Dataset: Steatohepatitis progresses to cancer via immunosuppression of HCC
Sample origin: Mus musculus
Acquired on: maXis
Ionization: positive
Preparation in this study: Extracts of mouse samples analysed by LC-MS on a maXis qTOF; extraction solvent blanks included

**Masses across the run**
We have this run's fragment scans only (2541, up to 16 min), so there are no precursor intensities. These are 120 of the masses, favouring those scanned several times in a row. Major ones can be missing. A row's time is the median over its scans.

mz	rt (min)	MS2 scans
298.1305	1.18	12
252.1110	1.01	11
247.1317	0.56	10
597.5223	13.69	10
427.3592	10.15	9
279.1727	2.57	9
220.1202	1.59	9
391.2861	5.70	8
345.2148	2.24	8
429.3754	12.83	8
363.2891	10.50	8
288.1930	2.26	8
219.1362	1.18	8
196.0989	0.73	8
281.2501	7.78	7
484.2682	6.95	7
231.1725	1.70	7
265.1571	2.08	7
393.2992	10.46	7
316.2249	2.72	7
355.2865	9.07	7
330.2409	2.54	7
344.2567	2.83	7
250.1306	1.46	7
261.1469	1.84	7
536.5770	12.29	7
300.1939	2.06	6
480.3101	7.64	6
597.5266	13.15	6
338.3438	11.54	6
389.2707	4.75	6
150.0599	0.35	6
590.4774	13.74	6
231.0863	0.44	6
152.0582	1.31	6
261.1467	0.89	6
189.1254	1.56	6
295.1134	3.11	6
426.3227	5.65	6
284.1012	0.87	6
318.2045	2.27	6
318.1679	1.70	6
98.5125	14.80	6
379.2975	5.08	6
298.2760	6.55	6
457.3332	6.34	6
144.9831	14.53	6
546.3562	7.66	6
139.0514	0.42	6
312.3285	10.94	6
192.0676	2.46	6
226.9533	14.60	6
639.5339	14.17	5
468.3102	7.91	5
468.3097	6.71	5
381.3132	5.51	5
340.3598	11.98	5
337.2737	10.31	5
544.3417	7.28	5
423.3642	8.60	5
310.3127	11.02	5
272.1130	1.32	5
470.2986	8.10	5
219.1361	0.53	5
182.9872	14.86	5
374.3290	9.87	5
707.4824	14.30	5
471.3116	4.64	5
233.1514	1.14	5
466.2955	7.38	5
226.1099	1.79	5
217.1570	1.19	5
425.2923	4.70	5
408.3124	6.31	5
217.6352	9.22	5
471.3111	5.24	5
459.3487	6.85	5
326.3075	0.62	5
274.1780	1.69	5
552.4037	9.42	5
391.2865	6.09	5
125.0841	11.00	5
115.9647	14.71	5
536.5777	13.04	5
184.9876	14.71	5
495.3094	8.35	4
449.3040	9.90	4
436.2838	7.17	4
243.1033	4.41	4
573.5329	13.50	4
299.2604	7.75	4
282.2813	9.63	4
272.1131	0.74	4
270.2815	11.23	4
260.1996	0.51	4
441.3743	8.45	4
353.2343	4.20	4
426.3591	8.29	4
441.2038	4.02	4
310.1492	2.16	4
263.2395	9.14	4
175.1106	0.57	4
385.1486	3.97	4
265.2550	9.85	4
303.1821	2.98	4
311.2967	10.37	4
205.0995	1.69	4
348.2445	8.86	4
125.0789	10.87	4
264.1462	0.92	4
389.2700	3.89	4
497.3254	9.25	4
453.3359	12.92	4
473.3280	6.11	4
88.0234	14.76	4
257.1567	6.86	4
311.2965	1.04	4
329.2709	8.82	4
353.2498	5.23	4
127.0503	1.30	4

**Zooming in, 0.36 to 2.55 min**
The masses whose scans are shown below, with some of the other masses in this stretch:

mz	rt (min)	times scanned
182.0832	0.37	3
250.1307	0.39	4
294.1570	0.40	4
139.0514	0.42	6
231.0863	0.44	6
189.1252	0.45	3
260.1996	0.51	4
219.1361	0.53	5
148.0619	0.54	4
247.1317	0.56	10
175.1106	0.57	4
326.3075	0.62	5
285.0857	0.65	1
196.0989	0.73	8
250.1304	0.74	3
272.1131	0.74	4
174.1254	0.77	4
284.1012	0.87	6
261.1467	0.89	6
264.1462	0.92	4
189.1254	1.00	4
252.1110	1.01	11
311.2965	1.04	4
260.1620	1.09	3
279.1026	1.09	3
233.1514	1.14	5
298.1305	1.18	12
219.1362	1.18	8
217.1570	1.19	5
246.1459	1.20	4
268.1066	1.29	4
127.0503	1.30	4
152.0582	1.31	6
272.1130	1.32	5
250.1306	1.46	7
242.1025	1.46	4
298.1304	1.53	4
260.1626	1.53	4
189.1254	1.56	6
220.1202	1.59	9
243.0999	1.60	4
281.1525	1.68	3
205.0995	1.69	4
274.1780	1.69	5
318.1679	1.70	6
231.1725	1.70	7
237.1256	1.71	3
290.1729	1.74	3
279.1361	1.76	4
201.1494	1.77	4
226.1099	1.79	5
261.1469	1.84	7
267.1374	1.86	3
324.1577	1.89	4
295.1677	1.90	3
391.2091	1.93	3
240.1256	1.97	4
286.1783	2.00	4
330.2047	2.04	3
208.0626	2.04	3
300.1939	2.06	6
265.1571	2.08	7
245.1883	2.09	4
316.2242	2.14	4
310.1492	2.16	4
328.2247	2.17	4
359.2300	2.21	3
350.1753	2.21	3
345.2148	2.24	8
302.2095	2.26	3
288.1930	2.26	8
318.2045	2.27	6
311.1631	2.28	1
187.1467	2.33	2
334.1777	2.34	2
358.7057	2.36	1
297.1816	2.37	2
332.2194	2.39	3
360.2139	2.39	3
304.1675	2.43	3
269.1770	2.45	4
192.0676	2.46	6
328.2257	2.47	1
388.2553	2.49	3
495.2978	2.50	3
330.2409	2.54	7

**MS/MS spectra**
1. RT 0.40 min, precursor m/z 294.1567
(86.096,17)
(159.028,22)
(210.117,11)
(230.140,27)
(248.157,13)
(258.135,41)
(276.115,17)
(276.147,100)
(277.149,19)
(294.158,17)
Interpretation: Likely formula C12H23NO7 ([M+H]+, ion C12H24NO7+).

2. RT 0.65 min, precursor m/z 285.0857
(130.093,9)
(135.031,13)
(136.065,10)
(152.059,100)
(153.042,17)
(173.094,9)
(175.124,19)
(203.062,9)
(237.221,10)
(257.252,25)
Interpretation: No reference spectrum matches. No confident formula. Neutral losses: C5H8O4 to 153.042.

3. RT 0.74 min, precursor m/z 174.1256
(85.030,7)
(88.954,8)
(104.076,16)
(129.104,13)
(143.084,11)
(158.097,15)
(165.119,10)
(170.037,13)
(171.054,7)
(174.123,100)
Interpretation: Best ion formula, uncertain: C7H16N3O2+. A better scan would help confirm this.

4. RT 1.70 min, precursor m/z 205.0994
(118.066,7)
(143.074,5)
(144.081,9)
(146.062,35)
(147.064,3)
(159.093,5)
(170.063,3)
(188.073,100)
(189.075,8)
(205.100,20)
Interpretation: Composition C11H13N2O2+; not identified further. Likely class: Indoles and derivatives.

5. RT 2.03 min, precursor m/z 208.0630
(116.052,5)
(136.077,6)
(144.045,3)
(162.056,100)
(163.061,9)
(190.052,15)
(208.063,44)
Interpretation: Likely formula C10H9NO4 ([M+H]+, ion C10H10NO4+).
Chance of each structure for C10H9NO4 [M+H]+: 2-(6-hydroxy-2-oxo-1,3-dihydroindol-3-yl)acetic acid, O=C(O)CC1C(=O)Nc2cc(O)ccc21: 8%; 2-(7-hydroxy-2-oxo-1,3-dihydroindol-3-yl)acetic acid, O=C(O)CC1C(=O)Nc2c(O)cccc21: 7%; 2-(5-hydroxy-2-oxo-1,3-dihydroindol-3-yl)acetic acid, O=C(O)CC1C(=O)Nc2ccc(O)cc21 (in silico): 5%; none of these: 80%

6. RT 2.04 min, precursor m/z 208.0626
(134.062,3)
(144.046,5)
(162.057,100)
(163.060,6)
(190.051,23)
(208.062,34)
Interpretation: Likely formula C10H9NO4 ([M+H]+, ion C10H10NO4+).
Chance of each structure for C10H9NO4 [M+H]+: 2-(6-hydroxy-2-oxo-1,3-dihydroindol-3-yl)acetic acid, O=C(O)CC1C(=O)Nc2cc(O)ccc21: 8%; 2-(7-hydroxy-2-oxo-1,3-dihydroindol-3-yl)acetic acid, O=C(O)CC1C(=O)Nc2c(O)cccc21: 7%; 2-(5-hydroxy-2-oxo-1,3-dihydroindol-3-yl)acetic acid, O=C(O)CC1C(=O)Nc2ccc(O)cc21 (in silico): 5%; none of these: 80%

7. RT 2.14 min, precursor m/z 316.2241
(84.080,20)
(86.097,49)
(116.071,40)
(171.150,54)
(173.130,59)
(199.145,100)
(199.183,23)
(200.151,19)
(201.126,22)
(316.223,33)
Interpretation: Likely formula C15H29N3O4 ([M+H]+, ion C15H30N3O4+).

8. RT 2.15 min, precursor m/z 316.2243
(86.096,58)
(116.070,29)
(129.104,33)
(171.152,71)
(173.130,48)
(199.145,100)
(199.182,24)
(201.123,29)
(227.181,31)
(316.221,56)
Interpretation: Likely formula C15H29N3O4 ([M+H]+, ion C15H30N3O4+).

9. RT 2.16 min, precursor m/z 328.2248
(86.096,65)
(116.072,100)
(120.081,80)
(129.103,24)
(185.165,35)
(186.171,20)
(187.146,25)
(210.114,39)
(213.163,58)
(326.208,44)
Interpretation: Likely formula C16H29N3O4 ([M+H]+, ion C16H30N3O4+).

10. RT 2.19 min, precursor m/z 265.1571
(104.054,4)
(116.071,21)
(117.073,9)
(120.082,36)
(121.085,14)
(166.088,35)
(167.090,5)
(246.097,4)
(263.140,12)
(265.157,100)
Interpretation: Likely formula C14H20N2O3 ([M+H]+, ion C14H21N2O3+). Likely class: Carboxylic acids and derivatives.

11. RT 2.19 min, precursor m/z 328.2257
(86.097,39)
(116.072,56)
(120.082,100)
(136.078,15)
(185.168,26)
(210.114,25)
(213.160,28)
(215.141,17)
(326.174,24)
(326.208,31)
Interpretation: Likely formula C16H29N3O4 ([M+H]+, ion C16H30N3O4+).

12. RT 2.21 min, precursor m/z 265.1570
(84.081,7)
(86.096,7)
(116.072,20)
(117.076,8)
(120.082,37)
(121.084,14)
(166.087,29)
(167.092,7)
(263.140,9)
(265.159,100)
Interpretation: Likely formula C14H20N2O3 ([M+H]+, ion C14H21N2O3+).

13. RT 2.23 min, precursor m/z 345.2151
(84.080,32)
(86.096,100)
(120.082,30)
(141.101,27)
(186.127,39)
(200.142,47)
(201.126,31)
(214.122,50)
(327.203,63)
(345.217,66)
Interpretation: Likely formula C15H28N4O5 ([M+H]+, ion C15H29N4O5+).

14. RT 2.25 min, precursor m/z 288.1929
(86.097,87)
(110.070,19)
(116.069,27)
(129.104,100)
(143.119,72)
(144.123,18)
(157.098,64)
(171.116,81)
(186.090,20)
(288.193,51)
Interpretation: Likely formula C13H25N3O4 ([M+H]+, ion C13H26N3O4+).
Chance of each structure for C13H25N3O4 [M+H]+: Gly-Val-Leu, CC(C)CC(NC(=O)C(NC(=O)CN)C(C)C)C(=O)O: 16%; Gly-Leu-Val, CC(C)CC(NC(=O)CN)C(=O)NC(C(=O)O)C(C)C: 11%; Gly-Val-Ile, CCC(C)C(NC(=O)C(NC(=O)CN)C(C)C)C(=O)O: 9%; Gly-Ile-Val, CCC(C)C(NC(=O)CN)C(=O)NC(C(=O)O)C(C)C: 7%; none of these: 57%

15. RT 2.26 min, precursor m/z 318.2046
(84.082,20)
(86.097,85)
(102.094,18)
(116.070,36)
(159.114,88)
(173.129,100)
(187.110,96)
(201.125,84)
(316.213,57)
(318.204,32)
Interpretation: Likely formula C14H27N3O5 ([M+H]+, ion C14H28N3O5+). Likely class: Carboxylic acids and derivatives.

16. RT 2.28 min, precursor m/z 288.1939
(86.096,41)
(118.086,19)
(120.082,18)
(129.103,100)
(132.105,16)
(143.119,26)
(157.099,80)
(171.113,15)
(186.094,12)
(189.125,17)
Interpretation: Likely formula C13H25N3O4 ([M+H]+, ion C13H26N3O4+).
Chance of each structure for C13H25N3O4 [M+H]+: Gly-Val-Leu, CC(C)CC(NC(=O)C(NC(=O)CN)C(C)C)C(=O)O: 16%; Gly-Leu-Val, CC(C)CC(NC(=O)CN)C(=O)NC(C(=O)O)C(C)C: 11%; Gly-Val-Ile, CCC(C)C(NC(=O)C(NC(=O)CN)C(C)C)C(=O)O: 9%; Gly-Ile-Val, CCC(C)C(NC(=O)CN)C(=O)NC(C(=O)O)C(C)C: 7%; none of these: 57%

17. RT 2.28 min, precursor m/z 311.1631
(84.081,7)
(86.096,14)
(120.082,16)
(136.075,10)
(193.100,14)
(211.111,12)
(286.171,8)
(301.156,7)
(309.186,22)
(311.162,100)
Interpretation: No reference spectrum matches. No confident formula. Small ions: 86.096 C5H12N+, 84.081 C5H10N+.

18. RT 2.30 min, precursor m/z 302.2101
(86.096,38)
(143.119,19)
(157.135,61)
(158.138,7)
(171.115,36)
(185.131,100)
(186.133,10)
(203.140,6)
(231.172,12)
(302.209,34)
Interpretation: Likely formula C14H27N3O4 ([M+H]+, ion C14H28N3O4+).
Chance of each structure for C14H27N3O4 [M+H]+: Ala-Leu-Val, CC(C)CC(NC(=O)C(C)N)C(=O)NC(C(=O)O)C(C)C: 18%; Ala-Ile-Val, CCC(C)C(NC(=O)C(C)N)C(=O)NC(C(=O)O)C(C)C: 9%; Ala-Val-Leu, CC(C)CC(NC(=O)C(NC(=O)C(C)N)C(C)C)C(=O)O: 3%; none of these: 70%

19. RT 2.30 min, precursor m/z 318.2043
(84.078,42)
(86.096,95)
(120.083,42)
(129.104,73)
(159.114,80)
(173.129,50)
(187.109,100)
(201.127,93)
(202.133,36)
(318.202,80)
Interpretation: Best ion formula, uncertain: C14H28N3O5+. A better scan would help confirm this.
Chance of each structure for C14H27N3O5 [M+H]+: Ser-Ile-Val, CCC(C)C(NC(=O)C(N)CO)C(=O)NC(C(=O)O)C(C)C: 15%; Leu-Ser-Val, CC(C)CC(N)C(=O)NC(CO)C(=O)NC(C(=O)O)C(C)C: 7%; Ile-Ser-Val, CCC(C)C(N)C(=O)NC(CO)C(=O)NC(C(=O)O)C(C)C: 7%; Ser-Leu-Val, CC(C)CC(NC(=O)C(N)CO)C(=O)NC(C(=O)O)C(C)C: 5%; none of these: 66%

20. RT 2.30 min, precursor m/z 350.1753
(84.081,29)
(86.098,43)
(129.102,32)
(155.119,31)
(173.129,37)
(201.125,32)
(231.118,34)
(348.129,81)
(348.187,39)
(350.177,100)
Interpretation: Likely formula C14H27N3O5S ([M+H]+, ion C14H28N3O5S+). Likely class: Carboxylic acids and derivatives. A better scan would help confirm this.

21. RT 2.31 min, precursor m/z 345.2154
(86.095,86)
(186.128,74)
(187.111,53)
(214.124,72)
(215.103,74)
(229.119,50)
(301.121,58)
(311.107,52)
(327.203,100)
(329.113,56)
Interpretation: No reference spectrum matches. Candidate ion formulas, none certain: C15H29N4O5+, score 0.33. Neutral losses: H2O to 327.203. Small ions: 86.095 C5H12N+.

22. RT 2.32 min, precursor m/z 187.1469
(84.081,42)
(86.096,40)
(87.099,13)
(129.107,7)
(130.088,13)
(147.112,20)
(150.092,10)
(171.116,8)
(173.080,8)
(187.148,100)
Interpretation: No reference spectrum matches. No confident formula.

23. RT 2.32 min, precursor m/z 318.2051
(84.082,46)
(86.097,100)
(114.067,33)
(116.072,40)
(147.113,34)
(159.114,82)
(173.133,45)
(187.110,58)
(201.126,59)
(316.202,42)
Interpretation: Best ion formula, uncertain: C14H28N3O5+.
Chance of each structure for C14H27N3O5 [M+H]+: Ser-Val-Leu, CC(C)CC(NC(=O)C(NC(=O)C(N)CO)C(C)C)C(=O)O: 5%; Ser-Val-Ile, CCC(C)C(NC(=O)C(NC(=O)C(N)CO)C(C)C)C(=O)O: 4%; Ser-Leu-Val, CC(C)CC(NC(=O)C(N)CO)C(=O)NC(C(=O)O)C(C)C: 3%; Leu-Ser-Val, CC(C)CC(N)C(=O)NC(CO)C(=O)NC(C(=O)O)C(C)C: 3%; none of these: 85%

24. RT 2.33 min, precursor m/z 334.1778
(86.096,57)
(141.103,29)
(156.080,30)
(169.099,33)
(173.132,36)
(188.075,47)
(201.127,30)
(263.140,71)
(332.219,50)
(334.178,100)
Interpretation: Likely formula C17H23N3O4 ([M+H]+, ion C17H24N3O4+). A better scan would help confirm this.

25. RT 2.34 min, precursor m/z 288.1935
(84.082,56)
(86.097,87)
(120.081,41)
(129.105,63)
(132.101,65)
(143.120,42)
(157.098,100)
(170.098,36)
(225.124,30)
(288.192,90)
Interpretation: Likely formula C13H25N3O4 ([M+H]+, ion C13H26N3O4+).
Chance of each structure for C13H25N3O4 [M+H]+: Gly-Val-Ile, CCC(C)C(NC(=O)C(NC(=O)CN)C(C)C)C(=O)O: 14%; CCCCC(NC(=O)C(NC(N)=O)C(C)CC)C(=O)O: 8%; Gly-Ile-Val, CCC(C)C(NC(=O)CN)C(=O)NC(C(=O)O)C(C)C: 5%; Val-Gly-Leu, CC(C)CC(NC(=O)CNC(=O)C(N)C(C)C)C(=O)O: 5%; none of these: 68%

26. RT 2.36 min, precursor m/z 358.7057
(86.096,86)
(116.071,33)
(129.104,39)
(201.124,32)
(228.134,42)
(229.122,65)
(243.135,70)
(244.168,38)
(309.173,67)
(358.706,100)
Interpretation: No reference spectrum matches. No confident formula. Small ions: 116.071 C5H10NO2+, 86.096 C5H12N+.

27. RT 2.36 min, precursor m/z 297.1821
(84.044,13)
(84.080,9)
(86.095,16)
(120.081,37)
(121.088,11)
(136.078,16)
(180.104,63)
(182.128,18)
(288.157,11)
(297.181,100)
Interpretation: Best ion formula, uncertain: C15H25N2O4+. Another ion of the same compound would help confirm this.

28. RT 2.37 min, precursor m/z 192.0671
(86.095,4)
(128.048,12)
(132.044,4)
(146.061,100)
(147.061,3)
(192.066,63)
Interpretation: Likely formula C10H9NO3 ([M+H]+, ion C10H10NO3+). A better scan would help confirm this.
Chance of each structure for C10H9NO3 [M+H]+: (2-oxo-2,3-dihydro-1H-indol-3-yl)acetic acid, O=C(O)CC1C(O)=Nc2ccccc21: 20%; 3-oxo-2,4-dihydro-1H-quinoline-2-carboxylic acid, O=C(O)C1Nc2ccccc2CC1=O: 6%; 2-oxo-1,2,3,4-tetrahydroquinoline-4-carboxylic acid, O=C(O)C1CC(O)=Nc2ccccc21: 3%; 5-hydroxyindole-3-acetic acid, O=C(O)Cc1c[nH]c2ccc(O)cc12: 3%; none of these: 68%

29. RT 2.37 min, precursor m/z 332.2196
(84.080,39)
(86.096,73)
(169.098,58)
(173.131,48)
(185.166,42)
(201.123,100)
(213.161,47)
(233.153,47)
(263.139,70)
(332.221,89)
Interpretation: Best ion formula, uncertain: C15H30N3O5+.
Chance of each structure for C15H29N3O5 [M+H]+: Ser-Ile-Ile, CCC(C)C(NC(=O)C(NC(=O)C(N)CO)C(C)CC)C(=O)O: 5%; Leu-Val-Thr, CC(C)CC(N)C(=O)NC(C(=O)NC(C(=O)O)C(C)O)C(C)C: 4%; Thr-Val-Leu, CC(C)CC(NC(=O)C(NC(=O)C(N)C(C)O)C(C)C)C(=O)O: 4%; Ile-Ser-Ile, CCC(C)C(N)C(=O)NC(CO)C(=O)NC(C(=O)O)C(C)CC: 3%; none of these: 84%

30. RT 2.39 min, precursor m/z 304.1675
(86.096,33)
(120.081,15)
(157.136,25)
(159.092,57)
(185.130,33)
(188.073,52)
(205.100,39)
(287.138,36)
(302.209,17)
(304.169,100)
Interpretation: Likely formula C16H21N3O3 ([M+H]+, ion C16H22N3O3+). Likely class: Carboxylic acids and derivatives.
Chance of each structure for C16H21N3O3 [M+H]+: tryptophylvaline, CC(C)C(NC(=O)C(N)Cc1c[nH]c2ccccc12)C(=O)O: 11%; Val-trp, CC(C)C(N)C(=O)NC(Cc1c[nH]c2ccccc12)C(=O)O: 10%; none of these: 79%

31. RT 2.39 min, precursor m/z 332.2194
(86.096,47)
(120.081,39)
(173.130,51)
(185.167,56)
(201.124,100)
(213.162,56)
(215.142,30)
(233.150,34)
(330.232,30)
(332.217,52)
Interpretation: Likely formula C15H29N3O5 ([M+H]+, ion C15H30N3O5+).

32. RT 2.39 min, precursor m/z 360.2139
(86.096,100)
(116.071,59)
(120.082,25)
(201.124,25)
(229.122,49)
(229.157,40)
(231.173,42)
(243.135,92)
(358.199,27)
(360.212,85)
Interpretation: Likely formula C16H29N3O6 ([M+H]+, ion C16H30N3O6+).

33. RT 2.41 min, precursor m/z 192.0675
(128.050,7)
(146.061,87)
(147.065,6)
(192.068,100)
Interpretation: Likely formula C10H9NO3 ([M+H]+, ion C10H10NO3+). A better scan would help confirm this.
Chance of each structure for C10H9NO3 [M+H]+: 5-hydroxyindole-3-acetic acid, O=C(O)Cc1c[nH]c2ccc(O)cc12: 25%; none of these: 75%

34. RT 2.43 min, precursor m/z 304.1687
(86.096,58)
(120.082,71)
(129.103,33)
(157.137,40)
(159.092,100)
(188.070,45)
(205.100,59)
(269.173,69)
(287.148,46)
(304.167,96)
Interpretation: [M+H]+ of C16H21N3O3; probably Val-trp, CC(C)C(N)C(=O)NC(Cc1c[nH]c2ccccc12)C(=O)O or a near isomer.
Chance of each structure for C16H21N3O3 [M+H]+: Val-trp, CC(C)C(N)C(=O)NC(Cc1c[nH]c2ccccc12)C(=O)O: 22%; 2-(2-aminopentanoylamino)-3-(1H-indol-3-yl)propanoic acid, CCCC(N)C(=O)NC(Cc1c[nH]c2ccccc12)C(=O)O: 13%; none of these: 65%

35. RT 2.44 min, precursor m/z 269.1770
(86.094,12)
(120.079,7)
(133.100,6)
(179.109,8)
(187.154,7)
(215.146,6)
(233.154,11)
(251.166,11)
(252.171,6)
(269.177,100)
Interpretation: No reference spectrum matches. No confident formula. Neutral losses: H2O to 251.166, 2 H2O to 233.154, 3 H2O to 215.146.

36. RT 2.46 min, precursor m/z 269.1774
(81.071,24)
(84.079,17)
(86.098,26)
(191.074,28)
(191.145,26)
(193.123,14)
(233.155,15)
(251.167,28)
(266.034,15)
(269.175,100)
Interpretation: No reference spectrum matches. No confident formula. Neutral losses: H2O to 251.167, 2 H2O to 233.155. Small ions: 86.098 C5H12N+, 81.071 C6H9+.

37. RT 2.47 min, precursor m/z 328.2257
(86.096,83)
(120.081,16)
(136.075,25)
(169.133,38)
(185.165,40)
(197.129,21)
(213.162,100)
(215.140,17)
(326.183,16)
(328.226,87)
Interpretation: Likely formula C16H29N3O4 ([M+H]+, ion C16H30N3O4+).

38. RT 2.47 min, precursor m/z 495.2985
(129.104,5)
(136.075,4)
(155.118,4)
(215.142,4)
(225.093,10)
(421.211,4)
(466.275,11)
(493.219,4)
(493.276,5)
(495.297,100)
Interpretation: Likely formula C28H38N4O4 ([M+H]+, ion C28H39N4O4+). A better scan would help confirm this.

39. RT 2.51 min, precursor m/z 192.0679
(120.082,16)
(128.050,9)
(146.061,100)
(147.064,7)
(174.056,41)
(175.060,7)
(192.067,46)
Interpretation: Composition C10H10NO3+; not identified further. Likely class: Indoles and derivatives.

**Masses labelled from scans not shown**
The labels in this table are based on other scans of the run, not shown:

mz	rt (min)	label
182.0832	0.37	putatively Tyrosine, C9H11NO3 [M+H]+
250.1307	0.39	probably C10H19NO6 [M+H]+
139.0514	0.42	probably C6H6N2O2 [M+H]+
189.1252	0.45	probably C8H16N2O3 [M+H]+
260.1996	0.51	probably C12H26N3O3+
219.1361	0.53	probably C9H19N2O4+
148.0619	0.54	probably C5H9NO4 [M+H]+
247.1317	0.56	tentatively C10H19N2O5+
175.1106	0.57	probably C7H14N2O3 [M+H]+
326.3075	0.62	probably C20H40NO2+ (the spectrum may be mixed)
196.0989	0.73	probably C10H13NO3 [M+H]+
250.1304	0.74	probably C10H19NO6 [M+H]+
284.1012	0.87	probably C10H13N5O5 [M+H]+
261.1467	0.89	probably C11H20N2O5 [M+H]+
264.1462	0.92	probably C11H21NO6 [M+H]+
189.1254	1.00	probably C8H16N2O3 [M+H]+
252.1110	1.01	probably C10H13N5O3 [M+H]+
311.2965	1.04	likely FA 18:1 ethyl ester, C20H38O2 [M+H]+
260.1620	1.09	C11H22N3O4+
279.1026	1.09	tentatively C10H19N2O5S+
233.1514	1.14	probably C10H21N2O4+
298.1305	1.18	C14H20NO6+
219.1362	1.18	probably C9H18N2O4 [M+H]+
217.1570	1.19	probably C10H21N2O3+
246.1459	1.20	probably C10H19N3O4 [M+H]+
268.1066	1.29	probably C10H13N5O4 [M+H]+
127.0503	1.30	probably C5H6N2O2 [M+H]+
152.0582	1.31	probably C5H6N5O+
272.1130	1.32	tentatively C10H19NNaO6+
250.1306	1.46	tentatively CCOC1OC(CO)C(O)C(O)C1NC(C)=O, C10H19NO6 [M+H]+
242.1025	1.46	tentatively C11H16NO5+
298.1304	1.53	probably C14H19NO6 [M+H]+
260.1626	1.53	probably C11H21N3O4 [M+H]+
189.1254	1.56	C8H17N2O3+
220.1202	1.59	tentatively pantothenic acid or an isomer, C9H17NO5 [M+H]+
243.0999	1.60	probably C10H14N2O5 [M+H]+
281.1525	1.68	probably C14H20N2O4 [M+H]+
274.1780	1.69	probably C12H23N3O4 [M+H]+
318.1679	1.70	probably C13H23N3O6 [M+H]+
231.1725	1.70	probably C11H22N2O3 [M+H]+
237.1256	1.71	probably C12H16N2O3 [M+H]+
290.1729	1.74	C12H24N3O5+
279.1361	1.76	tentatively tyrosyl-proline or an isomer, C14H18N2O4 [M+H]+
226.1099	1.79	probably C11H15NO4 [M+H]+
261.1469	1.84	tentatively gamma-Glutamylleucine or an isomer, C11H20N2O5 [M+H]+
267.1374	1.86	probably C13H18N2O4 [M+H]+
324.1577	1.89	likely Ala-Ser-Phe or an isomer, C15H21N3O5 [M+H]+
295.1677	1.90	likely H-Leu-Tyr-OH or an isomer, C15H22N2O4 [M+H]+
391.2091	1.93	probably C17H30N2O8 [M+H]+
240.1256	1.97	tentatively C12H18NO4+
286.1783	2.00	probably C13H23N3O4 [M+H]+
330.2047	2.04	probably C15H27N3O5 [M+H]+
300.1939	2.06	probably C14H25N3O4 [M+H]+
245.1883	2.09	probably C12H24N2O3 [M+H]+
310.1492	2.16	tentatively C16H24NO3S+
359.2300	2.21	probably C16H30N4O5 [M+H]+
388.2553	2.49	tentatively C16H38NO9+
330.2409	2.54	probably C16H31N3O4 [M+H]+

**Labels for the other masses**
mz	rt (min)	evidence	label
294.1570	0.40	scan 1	probably C12H23NO7 [M+H]+
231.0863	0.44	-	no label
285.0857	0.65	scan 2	no label
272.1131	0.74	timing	probably [M+Na]+ of the molecule that gives 250.1304 (C10H19NO6)
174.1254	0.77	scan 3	tentatively C7H16N3O2+
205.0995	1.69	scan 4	C11H13N2O2+
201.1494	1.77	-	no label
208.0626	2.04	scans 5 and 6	probably C10H9NO4 [M+H]+
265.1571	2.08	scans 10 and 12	probably C14H20N2O3 [M+H]+
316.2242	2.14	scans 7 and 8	probably C15H29N3O4 [M+H]+
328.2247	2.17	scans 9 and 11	probably C16H29N3O4 [M+H]+
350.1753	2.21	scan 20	probably C14H27N3O5S [M+H]+
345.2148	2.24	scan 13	probably C15H28N4O5 [M+H]+
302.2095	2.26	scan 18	probably C14H27N3O4 [M+H]+
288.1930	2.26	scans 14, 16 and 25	probably C13H25N3O4 [M+H]+
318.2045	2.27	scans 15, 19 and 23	probably C14H27N3O5 [M+H]+
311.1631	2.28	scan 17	no label
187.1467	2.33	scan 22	no label
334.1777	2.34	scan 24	probably C17H23N3O4 [M+H]+
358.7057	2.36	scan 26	no label
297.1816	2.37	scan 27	tentatively C15H25N2O4+
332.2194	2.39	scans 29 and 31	probably C15H29N3O5 [M+H]+
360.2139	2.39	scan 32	probably C16H29N3O6 [M+H]+
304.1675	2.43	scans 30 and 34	likely Val-trp or an isomer, C16H21N3O3 [M+H]+
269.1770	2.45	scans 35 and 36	no label
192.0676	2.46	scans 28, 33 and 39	probably C10H9NO3 [M+H]+
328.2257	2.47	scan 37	probably C16H29N3O4 [M+H]+
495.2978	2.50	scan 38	probably C28H38N4O4 [M+H]+

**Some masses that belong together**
- At 0.74 min, 2 masses probably come from one molecule, C10H19NO6: 250.1304 [M+H]+ and 272.1131 [M+Na]+.